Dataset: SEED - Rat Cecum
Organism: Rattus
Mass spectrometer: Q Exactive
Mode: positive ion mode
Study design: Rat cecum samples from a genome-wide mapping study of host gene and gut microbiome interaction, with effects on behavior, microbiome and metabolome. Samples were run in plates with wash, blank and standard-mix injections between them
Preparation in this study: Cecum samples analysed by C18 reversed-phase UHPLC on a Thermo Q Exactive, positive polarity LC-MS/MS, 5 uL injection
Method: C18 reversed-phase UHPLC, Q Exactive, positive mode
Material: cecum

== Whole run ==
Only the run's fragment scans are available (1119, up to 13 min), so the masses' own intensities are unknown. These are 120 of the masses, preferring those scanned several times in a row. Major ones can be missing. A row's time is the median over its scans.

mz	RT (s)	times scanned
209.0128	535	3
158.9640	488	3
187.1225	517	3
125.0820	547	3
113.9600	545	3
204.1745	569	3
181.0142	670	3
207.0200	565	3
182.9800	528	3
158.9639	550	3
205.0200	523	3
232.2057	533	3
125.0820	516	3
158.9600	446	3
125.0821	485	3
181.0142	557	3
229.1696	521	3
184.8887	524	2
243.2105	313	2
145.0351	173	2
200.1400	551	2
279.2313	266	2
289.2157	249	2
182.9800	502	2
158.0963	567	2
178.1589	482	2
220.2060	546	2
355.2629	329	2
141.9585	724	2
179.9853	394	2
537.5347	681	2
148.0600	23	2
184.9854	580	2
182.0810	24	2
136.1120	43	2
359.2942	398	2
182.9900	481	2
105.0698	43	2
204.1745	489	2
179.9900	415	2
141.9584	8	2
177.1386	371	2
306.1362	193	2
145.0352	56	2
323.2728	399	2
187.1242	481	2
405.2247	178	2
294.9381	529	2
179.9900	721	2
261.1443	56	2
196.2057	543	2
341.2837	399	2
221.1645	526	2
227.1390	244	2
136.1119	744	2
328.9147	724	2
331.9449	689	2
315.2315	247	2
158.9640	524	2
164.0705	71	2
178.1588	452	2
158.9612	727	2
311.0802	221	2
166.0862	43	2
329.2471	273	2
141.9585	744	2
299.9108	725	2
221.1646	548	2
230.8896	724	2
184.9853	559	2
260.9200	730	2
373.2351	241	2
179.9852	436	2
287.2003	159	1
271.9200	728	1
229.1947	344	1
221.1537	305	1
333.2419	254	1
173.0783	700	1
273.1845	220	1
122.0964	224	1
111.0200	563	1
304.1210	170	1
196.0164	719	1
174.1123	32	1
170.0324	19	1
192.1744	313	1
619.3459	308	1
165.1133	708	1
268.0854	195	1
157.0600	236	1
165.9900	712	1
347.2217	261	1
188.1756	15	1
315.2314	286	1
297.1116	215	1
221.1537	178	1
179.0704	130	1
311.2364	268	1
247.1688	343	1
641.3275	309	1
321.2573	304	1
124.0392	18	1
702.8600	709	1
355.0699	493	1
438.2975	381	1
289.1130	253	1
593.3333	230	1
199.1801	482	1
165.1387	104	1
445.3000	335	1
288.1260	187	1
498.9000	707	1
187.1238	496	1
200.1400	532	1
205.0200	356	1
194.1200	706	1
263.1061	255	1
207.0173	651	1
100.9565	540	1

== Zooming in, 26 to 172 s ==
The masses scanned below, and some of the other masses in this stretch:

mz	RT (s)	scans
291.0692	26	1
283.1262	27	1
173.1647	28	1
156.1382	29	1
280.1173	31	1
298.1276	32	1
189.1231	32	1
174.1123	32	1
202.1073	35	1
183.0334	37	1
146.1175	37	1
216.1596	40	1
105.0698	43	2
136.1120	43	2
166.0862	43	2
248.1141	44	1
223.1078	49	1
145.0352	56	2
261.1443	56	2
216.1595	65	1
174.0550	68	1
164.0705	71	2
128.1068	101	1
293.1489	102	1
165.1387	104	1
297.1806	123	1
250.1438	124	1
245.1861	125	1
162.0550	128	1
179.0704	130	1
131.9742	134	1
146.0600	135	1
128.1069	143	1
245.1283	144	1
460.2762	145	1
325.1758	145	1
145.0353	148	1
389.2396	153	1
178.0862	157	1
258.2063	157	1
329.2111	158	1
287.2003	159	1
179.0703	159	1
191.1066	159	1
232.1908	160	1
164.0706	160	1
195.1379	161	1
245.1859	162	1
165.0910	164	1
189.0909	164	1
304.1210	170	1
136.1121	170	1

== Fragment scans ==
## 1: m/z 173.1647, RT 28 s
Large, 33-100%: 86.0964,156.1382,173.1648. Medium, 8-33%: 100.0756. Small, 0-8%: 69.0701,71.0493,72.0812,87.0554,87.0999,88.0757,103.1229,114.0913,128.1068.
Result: Ion C9H21N2O+, likely [M+H]+ of C9H20N2O; structure open. Estimated probability 0.99. Likely class: Carboximidic acids and derivatives.
Assigned peaks: m/z 71.0493 C4H7O+ loss of C5H14N2; m/z 86.0964 C5H12N+ loss of C4H9NO; m/z 100.0756 C5H10NO+ loss of C4H11N; m/z 103.1229 C5H15N2+ loss of C4H6O; m/z 128.1068 C7H14NO+ loss of C2H7N; m/z 156.1382 C9H18NO+ loss of NH3; m/z 173.1648 C9H21N2O+ precursor
Candidates for C9H20N2O [M+H]+, with the chance of each: N-(5-aminopentyl)butanamide, CCCC(=O)NCCCCCN (in silico) 0.11; N-(5-aminopentyl)-2-methylpropanamide, CC(C)C(=O)NCCCCCN 0.05; none of these 0.84

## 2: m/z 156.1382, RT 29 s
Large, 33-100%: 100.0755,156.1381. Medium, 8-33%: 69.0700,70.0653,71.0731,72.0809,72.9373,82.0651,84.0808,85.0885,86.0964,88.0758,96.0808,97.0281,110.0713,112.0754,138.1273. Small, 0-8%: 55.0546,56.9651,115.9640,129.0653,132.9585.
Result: Elutes with scan 1, and together they fit one molecule, C9H20N2O, as [M+H]+ there and [M+H-NH3]+ here. So this ion is probably C9H18NO+.
Assigned peaks: m/z 55.0546 C4H7+ loss of C5H11NO; m/z 69.0700 C5H9+ loss of C4H9NO; m/z 70.0653 C4H8N+ loss of C5H10O; m/z 72.0809 C4H10N+ loss of C5H8O; m/z 82.0651 C5H8N+ loss of C4H10O; m/z 84.0808 C5H10N+ loss of C4H8O; m/z 86.0964 C5H12N+ loss of C4H6O; m/z 88.0758 C4H10NO+ loss of C5H8; m/z 96.0808 C6H10N+ loss of C3H8O; m/z 100.0755 C5H10NO+ loss of C4H8; m/z 112.0754 C6H10NO+ loss of C3H8; m/z 138.1273 C9H16N+ loss of H2O; m/z 156.1381 C9H18NO+ precursor

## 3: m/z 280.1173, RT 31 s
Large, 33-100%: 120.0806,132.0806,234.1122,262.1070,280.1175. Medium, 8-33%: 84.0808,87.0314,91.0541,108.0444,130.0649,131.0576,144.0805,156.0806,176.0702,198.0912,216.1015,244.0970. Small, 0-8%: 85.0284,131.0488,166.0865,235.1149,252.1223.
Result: Composition C14H18NO5+; not identified further. Estimated probability 0.99.
Assigned peaks: m/z 84.0808 C5H10N+ loss of C9H8O5; m/z 85.0284 C4H5O2+ loss of C10H13NO3; m/z 91.0541 C7H7+ loss of C7H11NO5; m/z 108.0444 C6H6NO+ loss of C8H12O4; m/z 120.0806 C8H10N+ loss of C6H8O5; m/z 130.0649 C9H8N+ loss of C5H10O5; m/z 131.0488 C9H7O+ loss of C5H11NO4; m/z 132.0806 C9H10N+ loss of C5H8O5; m/z 144.0805 C10H10N+ loss of C4H8O5; m/z 156.0806 C11H10N+ loss of C3H8O5; m/z 166.0865 C9H12NO2+ loss of C5H6O3; m/z 176.0702 C10H10NO2+ loss of C4H8O3; m/z 198.0912 C13H12NO+; m/z 216.1015 C13H14NO2+ loss of CH2O2 + H2O; m/z 234.1122 C13H16NO3+ loss of CH2O2; m/z 244.0970 C14H14NO3+ loss of 2 H2O; m/z 252.1223 C13H18NO4+ loss of CO; m/z 262.1070 C14H16NO4+ loss of H2O; m/z 280.1175 C14H18NO5+ precursor

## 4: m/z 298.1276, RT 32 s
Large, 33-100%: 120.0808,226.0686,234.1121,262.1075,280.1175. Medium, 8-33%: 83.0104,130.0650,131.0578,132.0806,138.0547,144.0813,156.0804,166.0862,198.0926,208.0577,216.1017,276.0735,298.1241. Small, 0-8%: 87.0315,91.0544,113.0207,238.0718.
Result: Ion C14H20NO6+, likely [M+H]+ of C14H19NO6; structure open. Estimated probability 0.94.
Assigned peaks: m/z 91.0544 C7H7+; m/z 120.0808 C8H10N+ loss of C6H10O6; m/z 130.0650 C9H8N+ loss of C5H12O6; m/z 132.0806 C9H10N+ loss of C5H10O6; m/z 138.0547 C7H8NO2+ loss of C7H12O4; m/z 144.0813 C10H10N+ loss of C4H10O6; m/z 156.0804 C11H10N+; m/z 166.0862 C9H12NO2+ loss of C5H8O4; m/z 216.1017 C13H14NO2+; m/z 234.1121 C13H16NO3+ loss of CH2O2 + H2O; m/z 238.0718 C11H12NO5+ loss of C3H8O; m/z 262.1075 C14H16NO4+ loss of 2 H2O; m/z 280.1175 C14H18NO5+ loss of H2O
Candidates for C14H19NO6 [M+H]+, with the chance of each: O=C(O)C(Cc1ccccc1)NCC1(O)OCC(O)C1O 0.24; O=C(O)C(Cc1ccccc1)NCC(=O)C(O)C(O)CO 0.19; none of these 0.57

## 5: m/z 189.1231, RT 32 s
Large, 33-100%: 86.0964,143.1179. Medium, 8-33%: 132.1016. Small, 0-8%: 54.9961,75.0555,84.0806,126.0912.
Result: Ion C8H17N2O3+, likely [M+H]+ of C8H16N2O3; structure open. Estimated probability 0.97. Likely class: Carboxylic acids and derivatives.
Assigned peaks: m/z 75.0555 C2H7N2O+ loss of C6H10O2; m/z 84.0806 C5H10N+ loss of C3H7NO3; m/z 86.0964 C5H12N+ loss of C3H5NO3; m/z 126.0912 C7H12NO+ loss of CH5NO2; m/z 132.1016 C6H14NO2+ loss of C2H3NO; m/z 143.1179 C7H15N2O+ loss of CH2O2
Candidates for C8H16N2O3 [M+H]+, with the chance of each: Gly-Ile, CCC(C)C(NC(=O)CN)C(=O)O 0.15; Gly-Leu, CC(C)CC(NC(=O)CN)C(=O)O 0.12; none of these 0.73

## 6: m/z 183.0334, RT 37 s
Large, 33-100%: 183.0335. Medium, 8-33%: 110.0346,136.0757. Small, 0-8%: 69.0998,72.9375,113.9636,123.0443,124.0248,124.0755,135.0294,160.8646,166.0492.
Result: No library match. Formula: undetermined. Precursor loses CH4S to 135.0294. Fragments with one fitting formula: 123.0443 C7H7O2+, 110.0346 C4H4N3O+.

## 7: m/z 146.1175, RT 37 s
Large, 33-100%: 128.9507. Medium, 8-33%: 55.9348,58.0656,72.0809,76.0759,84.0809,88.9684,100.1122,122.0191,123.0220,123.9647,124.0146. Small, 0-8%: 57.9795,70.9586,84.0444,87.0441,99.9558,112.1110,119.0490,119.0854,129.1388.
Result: Composition C7H16NO2+; not identified further. Much of the strong signal is not assigned to this ion.

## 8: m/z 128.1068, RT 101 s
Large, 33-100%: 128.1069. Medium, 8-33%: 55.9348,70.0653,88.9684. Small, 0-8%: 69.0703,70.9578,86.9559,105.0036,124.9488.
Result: Tentative composition C7H14NO+.

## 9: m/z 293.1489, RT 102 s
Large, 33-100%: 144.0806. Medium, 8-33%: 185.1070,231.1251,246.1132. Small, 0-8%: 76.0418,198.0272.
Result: Ion C15H21N2O4+, likely [M+H]+ of C15H20N2O4; structure open. This scan alone may not settle the call. Estimated probability 0.75.
Assigned peaks: m/z 144.0806 C10H10N+ loss of C5H11NO4; m/z 185.1070 C12H13N2+ loss of C3H8O4; m/z 246.1132 C14H16NO3+ loss of CH5NO
Candidates for C15H20N2O4 [M+H]+, with the chance of each: 2-[2-(1H-indol-3-yl)ethylamino]oxane-3,4,5-triol, OC1COC(NCCc2c[nH]c3ccccc23)C(O)C1O 0.05; OCC(O)C(O)C(O)C1NCCc2c1[nH]c1ccccc21 (in silico) 0.05; none of these 0.90

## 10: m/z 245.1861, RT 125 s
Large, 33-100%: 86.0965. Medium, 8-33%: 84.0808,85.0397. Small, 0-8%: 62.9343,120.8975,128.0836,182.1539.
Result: [M+H]+ of C12H24N2O3; a weak lead is Leucylleucine, CC(C)CC(N)C(=O)NC(CC(C)C)C(=O)O or something close to it. Estimated probability 0.65.
Assigned peaks: m/z 84.0808 C5H10N+ loss of C7H15NO3; m/z 85.0397 C3H5N2O+ loss of C9H20O2; m/z 86.0965 C5H12N+ loss of C7H13NO3; m/z 182.1539 C11H20NO+ loss of CH5NO2
Candidates for C12H24N2O3 [M+H]+, with the chance of each: Leucylleucine, CC(C)CC(N)C(=O)NC(CC(C)C)C(=O)O 0.11; Isoleucylisoleucine, CCC(C)C(N)C(=O)NC(C(=O)O)C(C)CC 0.06; H-Leu-Ile-OH, CCC(C)C(NC(=O)C(N)CC(C)C)C(=O)O 0.06; H-Ile-Leu-OH, CCC(C)C(N)C(=O)NC(CC(C)C)C(=O)O 0.03; none of these 0.74

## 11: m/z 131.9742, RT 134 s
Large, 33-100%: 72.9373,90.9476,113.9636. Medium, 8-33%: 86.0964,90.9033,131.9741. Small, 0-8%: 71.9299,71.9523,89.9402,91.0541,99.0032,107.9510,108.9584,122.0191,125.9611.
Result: Reads as inorganic or metal-containing ion. Estimated probability 0.80.

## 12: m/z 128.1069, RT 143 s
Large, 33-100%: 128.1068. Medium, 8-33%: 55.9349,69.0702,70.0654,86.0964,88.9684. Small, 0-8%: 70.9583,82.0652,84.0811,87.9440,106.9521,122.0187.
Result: Tentative composition C7H14NO+. Estimated probability 0.78.
Assigned peaks: m/z 69.0702 C5H9+ loss of C2H5NO; m/z 70.0654 C4H8N+ loss of C3H6O; m/z 82.0652 C5H8N+ loss of C2H6O; m/z 84.0811 C5H10N+ loss of C2H4O; m/z 86.0964 C5H12N+ loss of C2H2O; m/z 128.1068 C7H14NO+ precursor

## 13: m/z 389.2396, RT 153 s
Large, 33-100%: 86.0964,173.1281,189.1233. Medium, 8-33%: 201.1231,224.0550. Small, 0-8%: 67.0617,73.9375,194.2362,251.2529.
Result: Ion C17H33N4O6+, likely [M+H]+ of C17H32N4O6; structure open. Estimated probability 0.97.
Assigned peaks: m/z 86.0964 C5H12N+; m/z 173.1281 C8H17N2O2+; m/z 189.1233 C8H17N2O3+; m/z 201.1231 C9H17N2O3+ loss of C8H16N2O3
Candidates for C17H32N4O6 [M+H]+, with the chance of each: CC(C)CC(NC(=O)C(N)CO)C(=O)NC(CC(C)C)C(=O)NCC(=O)O (in silico) 0.12; CCC(C)C(NC(=O)C(N)CO)C(=O)NC(CC(C)C)C(=O)NCC(=O)O (in silico) 0.03; none of these 0.85

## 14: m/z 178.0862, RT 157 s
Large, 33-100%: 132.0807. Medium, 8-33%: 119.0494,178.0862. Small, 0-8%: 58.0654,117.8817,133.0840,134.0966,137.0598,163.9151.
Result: Ion C10H12NO2+, likely [M+H]+ of C10H11NO2; structure open. Estimated probability 0.94.
Assigned peaks: m/z 119.0494 C8H7O+ loss of C2H5NO; m/z 132.0807 C9H10N+ loss of CH2O2; m/z 137.0598 C8H9O2+ loss of C2H3N; m/z 178.0862 C10H12NO2+ precursor
Candidates for C10H11NO2 [M+H]+, with the chance of each: 1,2,3,4-Tetrahydroisoquinoline-3-carboxylic acid, O=C(O)C1Cc2ccccc2CN1 0.12; O=C(O)C1NCCc2ccccc21 0.03; none of these 0.85

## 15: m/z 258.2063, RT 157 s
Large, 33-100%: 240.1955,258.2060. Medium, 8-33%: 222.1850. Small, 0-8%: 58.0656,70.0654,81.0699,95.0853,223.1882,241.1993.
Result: Ion C14H28NO3+, likely [M+H]+ of C14H27NO3; structure open. Estimated probability 0.95.
Assigned peaks: m/z 70.0654 C4H8N+ loss of C10H20O3; m/z 95.0853 C7H11+ loss of C7H17NO3; m/z 222.1850 C14H24NO+ loss of 2 H2O; m/z 240.1955 C14H26NO2+ loss of H2O; m/z 258.2060 C14H28NO3+ precursor
Candidates for C14H27NO3 [M+H]+, with the chance of each: CC1NC(CCCCCCCC(=O)O)CCC1O 0.21; none of these 0.79

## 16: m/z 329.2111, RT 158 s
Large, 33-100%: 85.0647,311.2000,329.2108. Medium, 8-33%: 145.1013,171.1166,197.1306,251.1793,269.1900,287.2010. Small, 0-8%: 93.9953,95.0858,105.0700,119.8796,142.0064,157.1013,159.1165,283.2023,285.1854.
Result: Composition C21H29O3+; not identified further. Estimated probability 1.00.
Assigned peaks: m/z 85.0647 C5H9O+; m/z 95.0858 C7H11+; m/z 105.0700 C8H9+; m/z 145.1013 C11H13+ loss of C10H16O3; m/z 157.1013 C12H13+ loss of C9H16O3; m/z 159.1165 C12H15+ loss of C9H14O3; m/z 171.1166 C13H15+ loss of C8H14O3; m/z 251.1793 C19H23+ loss of C2H6O3; m/z 269.1900 C19H25O+ loss of C2H4O2; m/z 285.1854 C19H25O2+ loss of C2H4O; m/z 287.2010 C19H27O2+ loss of C2H2O; m/z 311.2000 C21H27O2+ loss of H2O; m/z 329.2108 C21H29O3+ precursor

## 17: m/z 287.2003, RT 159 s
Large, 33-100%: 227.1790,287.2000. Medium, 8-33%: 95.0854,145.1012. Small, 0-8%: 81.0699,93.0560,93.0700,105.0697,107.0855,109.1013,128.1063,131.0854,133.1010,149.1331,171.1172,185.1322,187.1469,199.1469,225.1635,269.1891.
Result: Composition C19H27O2+; not identified further. Estimated probability 0.99.
Assigned peaks: m/z 81.0699 C6H9+; m/z 93.0700 C7H9+ loss of C12H18O2; m/z 95.0854 C7H11+ loss of C12H16O2; m/z 105.0697 C8H9+ loss of C11H18O2; m/z 107.0855 C8H11+ loss of C11H16O2; m/z 109.1013 C8H13+ loss of C11H14O2; m/z 131.0854 C10H11+ loss of C9H16O2; m/z 133.1010 C10H13+ loss of C9H14O2; m/z 145.1012 C11H13+ loss of C8H14O2; m/z 149.1331 C11H17+ loss of C8H10O2; m/z 171.1172 C13H15+ loss of C6H12O2; m/z 185.1322 C14H17+ loss of C5H10O2; m/z 225.1635 C17H21+ loss of C2H6O2; m/z 227.1790 C17H23+ loss of C2H4O2; m/z 269.1891 C19H25O+ loss of H2O; m/z 287.2000 C19H27O2+ precursor

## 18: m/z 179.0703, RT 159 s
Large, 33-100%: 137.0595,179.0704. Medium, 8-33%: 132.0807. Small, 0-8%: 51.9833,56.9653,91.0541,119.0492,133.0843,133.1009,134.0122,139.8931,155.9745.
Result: Ion C10H11O3+, likely [M+H]+ of C10H10O3; structure open. Estimated probability 0.82.
Assigned peaks: m/z 91.0541 C7H7+ loss of C3H4O3; m/z 119.0492 C8H7O+ loss of C2H4O2; m/z 137.0595 C8H9O2+ loss of C2H2O; m/z 179.0704 C10H11O3+ precursor

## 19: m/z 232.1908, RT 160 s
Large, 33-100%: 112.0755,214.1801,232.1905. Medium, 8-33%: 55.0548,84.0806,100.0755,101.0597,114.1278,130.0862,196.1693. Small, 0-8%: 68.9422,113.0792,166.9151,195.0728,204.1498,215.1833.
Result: Ion C12H26NO3+, likely [M+H]+ of C12H25NO3; structure open. Estimated probability 0.99.
Assigned peaks: m/z 55.0548 C4H7+ loss of C8H19NO3; m/z 84.0806 C5H10N+ loss of C7H16O3; m/z 100.0755 C5H10NO+ loss of C7H16O2; m/z 101.0597 C5H9O2+ loss of C7H17NO; m/z 112.0755 C6H10NO+; m/z 114.1278 C7H16N+ loss of C5H10O3; m/z 130.0862 C6H12NO2+ loss of C6H14O; m/z 196.1693 C12H22NO+ loss of 2 H2O; m/z 214.1801 C12H24NO2+ loss of H2O; m/z 232.1905 C12H26NO3+ precursor

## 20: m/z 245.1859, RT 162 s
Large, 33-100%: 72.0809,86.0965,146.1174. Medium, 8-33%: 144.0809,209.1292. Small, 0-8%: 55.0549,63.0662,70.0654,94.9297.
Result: Ion C12H25N2O3+, likely [M+H]+ of C12H24N2O3; structure open. Estimated probability 0.97.
Assigned peaks: m/z 55.0549 C4H7+ loss of C8H18N2O3; m/z 70.0654 C4H8N+ loss of C8H17NO3; m/z 72.0809 C4H10N+ loss of C8H15NO3; m/z 86.0965 C5H12N+ loss of C7H13NO3; m/z 146.1174 C7H16NO2+ loss of C5H9NO

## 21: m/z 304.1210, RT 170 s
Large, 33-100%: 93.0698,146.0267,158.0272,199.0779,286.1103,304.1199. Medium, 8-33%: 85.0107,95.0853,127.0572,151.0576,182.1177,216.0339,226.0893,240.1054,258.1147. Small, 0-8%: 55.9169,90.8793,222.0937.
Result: Composition C13H22NO5S+; not identified further. Estimated probability 0.99.
Assigned peaks: m/z 85.0107 C4H5S+; m/z 93.0698 C7H9+; m/z 95.0853 C7H11+; m/z 127.0572 C7H11S+ loss of C6H11NO5; m/z 146.0267 C5H8NO2S+ loss of C8H14O3; m/z 151.0576 C9H11S+ loss of C4H11NO5; m/z 158.0272 C6H8NO2S+ loss of C7H14O3; m/z 182.1177 C10H16NO2+ loss of C3H6O3S; m/z 199.0779 C10H15O2S+ loss of C3H7NO3; m/z 222.0937 C12H16NOS+; m/z 226.0893 C11H16NO2S+ loss of C2H6O3; m/z 240.1054 C12H18NO2S+ loss of CH2O2 + H2O; m/z 258.1147 C12H20NO3S+ loss of CH2O2; m/z 286.1103 C13H20NO4S+ loss of H2O; m/z 304.1199 C13H22NO5S+ precursor

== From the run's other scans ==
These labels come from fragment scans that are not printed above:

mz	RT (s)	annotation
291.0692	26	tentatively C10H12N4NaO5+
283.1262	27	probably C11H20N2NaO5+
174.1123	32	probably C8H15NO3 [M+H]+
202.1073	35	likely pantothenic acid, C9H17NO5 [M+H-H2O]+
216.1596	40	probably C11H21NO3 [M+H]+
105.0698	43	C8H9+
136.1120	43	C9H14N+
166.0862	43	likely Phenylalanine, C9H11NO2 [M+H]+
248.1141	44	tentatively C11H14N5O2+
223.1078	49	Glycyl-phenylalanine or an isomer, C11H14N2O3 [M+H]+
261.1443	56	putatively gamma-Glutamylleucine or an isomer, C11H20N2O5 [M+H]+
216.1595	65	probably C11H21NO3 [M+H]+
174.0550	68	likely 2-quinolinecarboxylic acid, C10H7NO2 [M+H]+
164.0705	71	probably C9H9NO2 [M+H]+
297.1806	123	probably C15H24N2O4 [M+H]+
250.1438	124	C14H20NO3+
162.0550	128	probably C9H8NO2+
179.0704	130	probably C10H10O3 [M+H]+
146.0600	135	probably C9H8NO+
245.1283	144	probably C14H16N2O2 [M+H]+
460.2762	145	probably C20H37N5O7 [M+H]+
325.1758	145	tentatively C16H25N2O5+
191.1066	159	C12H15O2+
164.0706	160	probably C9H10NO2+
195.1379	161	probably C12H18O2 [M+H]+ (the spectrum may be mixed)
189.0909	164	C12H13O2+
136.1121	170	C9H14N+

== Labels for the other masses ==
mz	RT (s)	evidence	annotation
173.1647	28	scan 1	probably C9H20N2O [M+H]+
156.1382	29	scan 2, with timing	probably [M+H-NH3]+ of the molecule that gives 173.1647 (C9H20N2O)
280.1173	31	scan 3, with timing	probably [M+H-H2O]+ of the molecule that gives 298.1276 (C14H19NO6)
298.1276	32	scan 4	probably C14H19NO6 [M+H]+
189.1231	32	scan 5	probably C8H16N2O3 [M+H]+
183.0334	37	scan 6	unlabelled
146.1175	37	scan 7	probably C7H16NO2+ (the spectrum may be mixed)
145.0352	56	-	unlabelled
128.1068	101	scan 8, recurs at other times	tentatively C7H14NO+ (perhaps background, or a peak's tail)
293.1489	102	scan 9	probably C15H20N2O4 [M+H]+
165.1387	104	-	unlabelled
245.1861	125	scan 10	tentatively Leucylleucine or an isomer, C12H24N2O3 [M+H]+
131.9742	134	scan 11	probably an inorganic or metal-containing ion
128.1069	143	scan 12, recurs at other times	tentatively C7H14NO+ (perhaps background, or a peak's tail)
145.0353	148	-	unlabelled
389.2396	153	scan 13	probably C17H32N4O6 [M+H]+
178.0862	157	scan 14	probably C10H11NO2 [M+H]+
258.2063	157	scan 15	probably C14H27NO3 [M+H]+
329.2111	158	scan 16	C21H29O3+
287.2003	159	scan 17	C19H27O2+
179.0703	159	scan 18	probably C10H10O3 [M+H]+
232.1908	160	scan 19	probably C12H25NO3 [M+H]+
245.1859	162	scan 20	probably C12H24N2O3 [M+H]+
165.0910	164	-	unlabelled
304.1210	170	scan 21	C13H22NO5S+

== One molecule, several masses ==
- At 28 s, 2 masses probably come from one molecule, C9H20N2O: 173.1647 [M+H]+ and 156.1382 [M+H-NH3]+.
- At 32 s, 2 masses probably come from one molecule, C14H19NO6: 298.1276 [M+H]+ and 280.1173 [M+H-H2O]+.